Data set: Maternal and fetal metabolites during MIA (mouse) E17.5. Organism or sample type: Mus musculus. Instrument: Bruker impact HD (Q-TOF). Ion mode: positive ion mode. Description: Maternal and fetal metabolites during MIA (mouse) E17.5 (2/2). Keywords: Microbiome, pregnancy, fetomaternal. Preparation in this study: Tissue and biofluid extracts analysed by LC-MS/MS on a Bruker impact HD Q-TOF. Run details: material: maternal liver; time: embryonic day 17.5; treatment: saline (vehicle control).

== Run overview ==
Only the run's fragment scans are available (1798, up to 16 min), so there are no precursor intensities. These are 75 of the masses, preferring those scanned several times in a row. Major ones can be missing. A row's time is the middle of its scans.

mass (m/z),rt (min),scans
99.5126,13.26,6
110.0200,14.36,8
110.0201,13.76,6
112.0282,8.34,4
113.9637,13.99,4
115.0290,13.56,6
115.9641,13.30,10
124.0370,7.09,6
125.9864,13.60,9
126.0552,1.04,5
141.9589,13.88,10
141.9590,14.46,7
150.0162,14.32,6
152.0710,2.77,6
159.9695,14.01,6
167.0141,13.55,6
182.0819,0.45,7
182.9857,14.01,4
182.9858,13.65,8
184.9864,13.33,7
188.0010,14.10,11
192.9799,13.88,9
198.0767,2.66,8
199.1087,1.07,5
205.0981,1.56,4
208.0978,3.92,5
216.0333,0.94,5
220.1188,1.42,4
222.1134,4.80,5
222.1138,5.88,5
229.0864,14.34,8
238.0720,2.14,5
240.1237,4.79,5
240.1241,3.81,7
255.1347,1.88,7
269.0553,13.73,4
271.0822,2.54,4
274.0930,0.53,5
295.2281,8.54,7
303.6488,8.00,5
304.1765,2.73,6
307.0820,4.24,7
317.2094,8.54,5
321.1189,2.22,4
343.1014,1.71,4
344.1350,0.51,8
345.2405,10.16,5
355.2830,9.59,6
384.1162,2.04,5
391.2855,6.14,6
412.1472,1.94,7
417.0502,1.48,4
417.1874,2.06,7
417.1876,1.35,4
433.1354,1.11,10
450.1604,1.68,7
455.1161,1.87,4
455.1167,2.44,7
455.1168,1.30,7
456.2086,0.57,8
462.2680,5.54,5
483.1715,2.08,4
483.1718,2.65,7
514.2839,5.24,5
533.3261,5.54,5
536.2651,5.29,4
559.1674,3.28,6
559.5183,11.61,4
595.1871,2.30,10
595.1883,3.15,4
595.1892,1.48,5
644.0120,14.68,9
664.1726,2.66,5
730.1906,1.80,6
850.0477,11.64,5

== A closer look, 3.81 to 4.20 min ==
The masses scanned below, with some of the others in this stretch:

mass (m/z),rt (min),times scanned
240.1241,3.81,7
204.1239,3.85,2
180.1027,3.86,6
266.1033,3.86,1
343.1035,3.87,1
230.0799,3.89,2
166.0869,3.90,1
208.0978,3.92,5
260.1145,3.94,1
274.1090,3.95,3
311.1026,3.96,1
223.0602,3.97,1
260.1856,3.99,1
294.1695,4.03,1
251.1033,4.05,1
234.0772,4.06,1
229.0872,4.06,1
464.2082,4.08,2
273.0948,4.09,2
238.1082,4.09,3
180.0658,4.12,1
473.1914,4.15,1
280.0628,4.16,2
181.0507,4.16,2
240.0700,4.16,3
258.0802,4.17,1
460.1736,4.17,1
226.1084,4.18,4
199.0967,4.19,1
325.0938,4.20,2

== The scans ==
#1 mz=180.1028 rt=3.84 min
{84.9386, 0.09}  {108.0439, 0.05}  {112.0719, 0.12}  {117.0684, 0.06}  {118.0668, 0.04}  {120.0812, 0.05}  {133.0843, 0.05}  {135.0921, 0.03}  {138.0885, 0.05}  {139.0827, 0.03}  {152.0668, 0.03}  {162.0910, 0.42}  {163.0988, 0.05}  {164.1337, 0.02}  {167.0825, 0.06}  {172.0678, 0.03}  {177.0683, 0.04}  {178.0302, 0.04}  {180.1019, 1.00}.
Ion C10H14NO2+, likely [M+H]+ of C10H13NO2; structure open.
Annotated peaks:
- m/z 108.0439 C6H6NO+
- m/z 120.0812 C8H10N+
- m/z 162.0910 C10H12NO+
- m/z 163.0988 C10H13NO+•
- m/z 180.1019 C10H14NO2+ precursor

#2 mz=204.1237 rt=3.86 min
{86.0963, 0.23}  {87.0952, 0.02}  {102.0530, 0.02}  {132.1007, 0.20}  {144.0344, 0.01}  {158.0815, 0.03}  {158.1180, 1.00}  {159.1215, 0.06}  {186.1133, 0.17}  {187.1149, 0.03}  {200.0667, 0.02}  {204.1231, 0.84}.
The ion is C9H18NO4+. Class: Carboxylic acids and derivatives.
Annotated peaks:
- m/z 86.0963 C5H12N+
- m/z 158.1180 C8H16NO2+
- m/z 186.1133 C9H16NO3+
- m/z 204.1231 C9H18NO4+ precursor

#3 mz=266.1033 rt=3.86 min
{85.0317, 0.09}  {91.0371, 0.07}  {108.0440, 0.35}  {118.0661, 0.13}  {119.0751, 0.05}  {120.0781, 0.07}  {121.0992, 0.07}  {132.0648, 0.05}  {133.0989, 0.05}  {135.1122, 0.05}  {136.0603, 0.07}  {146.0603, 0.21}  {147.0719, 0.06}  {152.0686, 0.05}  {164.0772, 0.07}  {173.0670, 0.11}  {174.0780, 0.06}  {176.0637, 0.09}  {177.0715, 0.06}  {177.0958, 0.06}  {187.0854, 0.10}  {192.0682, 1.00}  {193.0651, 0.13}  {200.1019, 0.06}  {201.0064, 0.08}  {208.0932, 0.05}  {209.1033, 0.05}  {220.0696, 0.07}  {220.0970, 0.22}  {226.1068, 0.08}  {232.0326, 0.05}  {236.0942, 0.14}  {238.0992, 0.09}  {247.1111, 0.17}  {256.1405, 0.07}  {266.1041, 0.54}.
Tentative composition C13H16NO5+.

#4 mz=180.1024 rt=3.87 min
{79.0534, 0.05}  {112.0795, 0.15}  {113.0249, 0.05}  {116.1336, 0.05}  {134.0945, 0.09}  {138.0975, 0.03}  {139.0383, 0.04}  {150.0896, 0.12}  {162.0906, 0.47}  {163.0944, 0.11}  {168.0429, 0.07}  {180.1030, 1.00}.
Ion C10H14NO2+, likely [M+H]+ of C10H13NO2; structure open.

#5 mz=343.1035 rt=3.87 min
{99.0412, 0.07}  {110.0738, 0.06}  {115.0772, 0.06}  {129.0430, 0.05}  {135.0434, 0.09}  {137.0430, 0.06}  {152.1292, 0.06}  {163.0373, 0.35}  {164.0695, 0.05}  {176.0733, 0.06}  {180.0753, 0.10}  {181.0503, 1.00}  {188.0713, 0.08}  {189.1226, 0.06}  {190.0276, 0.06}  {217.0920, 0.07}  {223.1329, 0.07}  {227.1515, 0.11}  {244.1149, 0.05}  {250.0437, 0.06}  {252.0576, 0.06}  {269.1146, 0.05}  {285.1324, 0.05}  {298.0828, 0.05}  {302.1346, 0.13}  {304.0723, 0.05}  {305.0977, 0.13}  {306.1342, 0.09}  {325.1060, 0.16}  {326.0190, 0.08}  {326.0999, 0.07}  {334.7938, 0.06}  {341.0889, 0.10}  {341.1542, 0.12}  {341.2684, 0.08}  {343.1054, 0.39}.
Ion C15H19O9+, likely [M+H]+ of C15H18O9; structure open.

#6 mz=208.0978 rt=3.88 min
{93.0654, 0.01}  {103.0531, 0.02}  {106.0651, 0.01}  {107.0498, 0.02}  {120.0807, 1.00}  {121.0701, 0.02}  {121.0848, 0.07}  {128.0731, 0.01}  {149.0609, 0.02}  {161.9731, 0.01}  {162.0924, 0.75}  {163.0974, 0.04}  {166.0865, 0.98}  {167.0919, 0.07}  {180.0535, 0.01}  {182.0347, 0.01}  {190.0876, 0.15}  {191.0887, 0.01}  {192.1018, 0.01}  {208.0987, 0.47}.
N-acetylphenylalanine, C11H13NO3, [M+H]+, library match (level 2). SMILES c1ccc(CC(NC(C)=O)C(=O)O)cc1 A positional isomer or stereoisomer could give the same spectrum. Class: Organic acids and derivatives > Carboxylic acids and derivatives.
Annotated peaks:
- m/z 120.0807 C8H10N+ phenylalanine immonium
- m/z 149.0609 C9H9O2+ (*C(Cc1ccccc1)C(=O)O)
- m/z 162.0924 C10H12NO+
- m/z 166.0865 C9H12NO2+
- m/z 208.0987 C11H14NO3+ precursor

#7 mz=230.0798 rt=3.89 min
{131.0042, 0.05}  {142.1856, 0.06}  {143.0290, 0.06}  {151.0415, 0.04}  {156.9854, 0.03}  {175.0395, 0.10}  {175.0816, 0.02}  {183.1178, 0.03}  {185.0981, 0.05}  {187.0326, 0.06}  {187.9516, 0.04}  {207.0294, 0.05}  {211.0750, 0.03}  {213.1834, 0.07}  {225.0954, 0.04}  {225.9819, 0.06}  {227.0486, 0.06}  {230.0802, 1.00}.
Elutes with scan 6, and together they fit one molecule, C11H13NO3, as [M+H]+ there and [M+Na]+ here. The ion is then C11H13NNaO3+.

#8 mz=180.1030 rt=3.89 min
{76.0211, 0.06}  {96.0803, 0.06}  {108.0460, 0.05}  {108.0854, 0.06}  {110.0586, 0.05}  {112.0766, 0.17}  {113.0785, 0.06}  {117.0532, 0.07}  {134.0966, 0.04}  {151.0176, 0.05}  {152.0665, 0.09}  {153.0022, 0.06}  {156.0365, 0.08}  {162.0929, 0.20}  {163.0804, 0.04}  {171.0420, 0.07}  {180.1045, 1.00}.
Neutral losses: H2O to 162.0929, CH2O2 to 134.0966. Small ions: 134.0966 C9H12N+, 112.0766 C6H10NO+, 96.0803 C6H10N+. No confident formula. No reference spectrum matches.

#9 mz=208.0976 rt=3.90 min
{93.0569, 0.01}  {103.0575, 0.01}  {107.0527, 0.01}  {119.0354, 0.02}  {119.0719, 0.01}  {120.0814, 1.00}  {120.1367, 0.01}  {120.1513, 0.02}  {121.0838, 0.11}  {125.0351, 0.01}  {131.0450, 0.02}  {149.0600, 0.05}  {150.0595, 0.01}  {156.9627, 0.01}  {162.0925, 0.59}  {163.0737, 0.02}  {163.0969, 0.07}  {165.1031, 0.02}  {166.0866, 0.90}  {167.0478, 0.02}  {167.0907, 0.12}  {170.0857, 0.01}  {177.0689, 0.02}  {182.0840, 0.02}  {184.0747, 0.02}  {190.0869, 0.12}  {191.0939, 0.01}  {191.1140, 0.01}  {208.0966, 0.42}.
[M+H]+, C11H13NO3, CC(=O)NC(Cc1ccccc1)C(=O)O, N-acetylphenylalanine [level 2] A positional isomer or stereoisomer could give the same spectrum. Class: Organic acids and derivatives / Carboxylic acids and derivatives.
Annotated peaks:
- m/z 120.0814 C8H10N+ phenylalanine immonium
- m/z 149.0600 C9H9O2+ (*C(Cc1ccccc1)C(=O)O)
- m/z 162.0925 C10H12NO+
- m/z 166.0866 C9H12NO2+
- m/z 190.0869 C11H12NO2+
- m/z 208.0966 C11H14NO3+ precursor

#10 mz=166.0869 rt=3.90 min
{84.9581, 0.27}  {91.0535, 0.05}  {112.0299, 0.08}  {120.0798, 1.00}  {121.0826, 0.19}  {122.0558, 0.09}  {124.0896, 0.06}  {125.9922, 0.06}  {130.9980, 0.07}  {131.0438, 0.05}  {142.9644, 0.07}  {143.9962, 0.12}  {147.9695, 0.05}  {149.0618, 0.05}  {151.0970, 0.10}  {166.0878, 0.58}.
The ion is C9H12NO2+. A better scan would help confirm this.

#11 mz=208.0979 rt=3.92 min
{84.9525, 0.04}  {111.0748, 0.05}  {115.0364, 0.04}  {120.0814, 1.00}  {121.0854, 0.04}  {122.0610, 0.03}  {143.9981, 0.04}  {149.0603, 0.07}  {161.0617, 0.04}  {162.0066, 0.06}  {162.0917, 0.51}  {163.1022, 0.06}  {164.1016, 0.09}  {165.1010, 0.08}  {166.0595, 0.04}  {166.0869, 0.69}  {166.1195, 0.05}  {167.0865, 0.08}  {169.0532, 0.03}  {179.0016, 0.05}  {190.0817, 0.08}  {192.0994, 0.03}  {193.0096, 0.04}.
Neutral formula C11H13NO3 ([M+H]+); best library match N-acetylphenylalanine, SMILES CC(=O)NC(Cc1ccccc1)C(=O)O. Compound class: Organic acids and derivatives > Carboxylic acids and derivatives.
Annotated peaks:
- m/z 120.0814 C8H10N+ phenylalanine immonium
- m/z 149.0603 C9H9O2+ (*C(Cc1ccccc1)C(=O)O)
- m/z 162.0917 C10H12NO+
- m/z 166.0869 C9H12NO2+

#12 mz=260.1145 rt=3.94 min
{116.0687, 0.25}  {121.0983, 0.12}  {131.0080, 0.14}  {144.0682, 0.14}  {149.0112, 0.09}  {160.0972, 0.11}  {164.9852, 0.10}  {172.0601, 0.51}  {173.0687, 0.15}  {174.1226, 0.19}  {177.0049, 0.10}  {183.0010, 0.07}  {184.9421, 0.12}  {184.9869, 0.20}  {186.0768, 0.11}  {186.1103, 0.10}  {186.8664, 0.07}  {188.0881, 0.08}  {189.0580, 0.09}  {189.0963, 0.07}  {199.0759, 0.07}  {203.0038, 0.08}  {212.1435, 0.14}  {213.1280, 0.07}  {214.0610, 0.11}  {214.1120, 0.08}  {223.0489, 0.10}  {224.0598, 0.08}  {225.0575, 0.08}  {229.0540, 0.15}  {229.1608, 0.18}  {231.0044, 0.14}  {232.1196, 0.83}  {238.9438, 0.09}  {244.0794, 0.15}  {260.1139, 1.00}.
Neutral losses: CO to 232.1196. Small ions: 160.0972 C7H14NO3+. No confident formula. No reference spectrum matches.

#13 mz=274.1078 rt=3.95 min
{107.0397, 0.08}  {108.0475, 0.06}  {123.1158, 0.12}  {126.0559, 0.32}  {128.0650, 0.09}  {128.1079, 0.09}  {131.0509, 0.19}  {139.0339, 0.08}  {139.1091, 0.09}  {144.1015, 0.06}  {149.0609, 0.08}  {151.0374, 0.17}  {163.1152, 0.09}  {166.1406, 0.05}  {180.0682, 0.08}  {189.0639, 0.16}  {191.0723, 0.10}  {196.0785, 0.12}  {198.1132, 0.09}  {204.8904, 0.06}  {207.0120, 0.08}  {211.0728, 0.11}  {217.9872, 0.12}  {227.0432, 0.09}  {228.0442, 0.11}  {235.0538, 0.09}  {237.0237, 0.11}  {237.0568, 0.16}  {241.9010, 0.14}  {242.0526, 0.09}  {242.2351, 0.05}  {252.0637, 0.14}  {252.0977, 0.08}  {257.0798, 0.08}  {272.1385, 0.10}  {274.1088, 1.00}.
Neutral losses: NH3 to 257.0798. Small ions: 128.1079 C7H14NO+, 126.0559 C6H8NO2+. No confident formula. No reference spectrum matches.

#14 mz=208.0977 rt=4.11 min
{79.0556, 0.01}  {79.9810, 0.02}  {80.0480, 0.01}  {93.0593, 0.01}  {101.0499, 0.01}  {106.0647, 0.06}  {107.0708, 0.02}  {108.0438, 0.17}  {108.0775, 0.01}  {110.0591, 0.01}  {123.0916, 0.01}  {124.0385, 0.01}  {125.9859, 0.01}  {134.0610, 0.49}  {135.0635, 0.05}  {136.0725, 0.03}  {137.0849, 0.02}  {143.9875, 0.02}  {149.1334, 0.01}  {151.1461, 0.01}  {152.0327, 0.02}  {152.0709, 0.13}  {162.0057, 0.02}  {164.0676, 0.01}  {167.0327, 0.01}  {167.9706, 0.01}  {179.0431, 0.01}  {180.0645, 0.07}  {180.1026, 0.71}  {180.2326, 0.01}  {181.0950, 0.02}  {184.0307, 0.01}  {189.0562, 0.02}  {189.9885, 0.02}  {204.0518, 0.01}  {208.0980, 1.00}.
The ion is C11H14NO3+.
Annotated peaks:
- m/z 106.0647 C7H8N+
- m/z 108.0438 C6H6NO+
- m/z 134.0610 C8H8NO+
- m/z 152.0709 C8H10NO2+
- m/z 180.1026 C10H14NO2+
- m/z 208.0980 C11H14NO3+ precursor

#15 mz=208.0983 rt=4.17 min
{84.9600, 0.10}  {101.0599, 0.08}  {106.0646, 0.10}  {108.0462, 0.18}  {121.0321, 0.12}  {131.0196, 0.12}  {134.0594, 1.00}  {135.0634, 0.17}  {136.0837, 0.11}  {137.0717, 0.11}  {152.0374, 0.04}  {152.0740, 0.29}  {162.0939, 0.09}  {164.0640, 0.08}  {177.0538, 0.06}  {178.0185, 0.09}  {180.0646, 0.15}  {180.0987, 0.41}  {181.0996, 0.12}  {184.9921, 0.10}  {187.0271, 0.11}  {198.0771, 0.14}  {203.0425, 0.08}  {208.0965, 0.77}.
Tentative composition C11H14NO3+. Another ion of the same compound would help confirm this.

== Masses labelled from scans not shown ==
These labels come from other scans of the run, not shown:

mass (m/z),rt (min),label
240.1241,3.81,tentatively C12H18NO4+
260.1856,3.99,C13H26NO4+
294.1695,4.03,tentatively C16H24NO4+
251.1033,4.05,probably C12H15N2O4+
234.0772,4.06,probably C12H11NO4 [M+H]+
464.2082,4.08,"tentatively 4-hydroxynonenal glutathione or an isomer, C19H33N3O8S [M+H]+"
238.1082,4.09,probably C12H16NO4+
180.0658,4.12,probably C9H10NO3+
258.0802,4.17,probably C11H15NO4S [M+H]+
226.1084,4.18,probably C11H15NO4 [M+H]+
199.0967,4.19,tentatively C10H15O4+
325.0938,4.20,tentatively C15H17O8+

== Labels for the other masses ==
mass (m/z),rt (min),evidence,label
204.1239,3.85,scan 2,C9H18NO4+
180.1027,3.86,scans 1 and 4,probably C10H13NO2 [M+H]+
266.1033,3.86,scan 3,tentatively C13H16NO5+
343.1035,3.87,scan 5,probably C15H18O9 [M+H]+
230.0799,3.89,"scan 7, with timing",probably [M+Na]+ of the molecule that gives 208.0978 (putatively N-acetylphenylalanine)
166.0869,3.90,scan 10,probably C9H12NO2+
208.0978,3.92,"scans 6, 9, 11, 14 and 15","putatively N-acetylphenylalanine, C11H13NO3 [M+H]+"
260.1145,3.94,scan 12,unlabelled
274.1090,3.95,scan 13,unlabelled
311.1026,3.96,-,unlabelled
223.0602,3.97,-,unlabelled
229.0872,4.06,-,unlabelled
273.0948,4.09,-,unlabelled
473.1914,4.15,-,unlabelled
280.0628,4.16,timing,probably [M+Na]+ of the molecule that gives 258.0802 (C11H15NO4S)
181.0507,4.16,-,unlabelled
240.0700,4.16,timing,probably [M+H-H2O]+ of the molecule that gives 258.0802 (C11H15NO4S)
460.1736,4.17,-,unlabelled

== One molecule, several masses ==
- At 3.92 min, 2 masses probably come from one molecule, putatively N-acetylphenylalanine (C11H13NO3): 208.0978 [M+H]+ and 230.0799 [M+Na]+.
- At 4.17 min, 3 masses probably come from one molecule, C11H15NO4S: 258.0802 [M+H]+, 280.0628 [M+Na]+ and 240.0700 [M+H-H2O]+.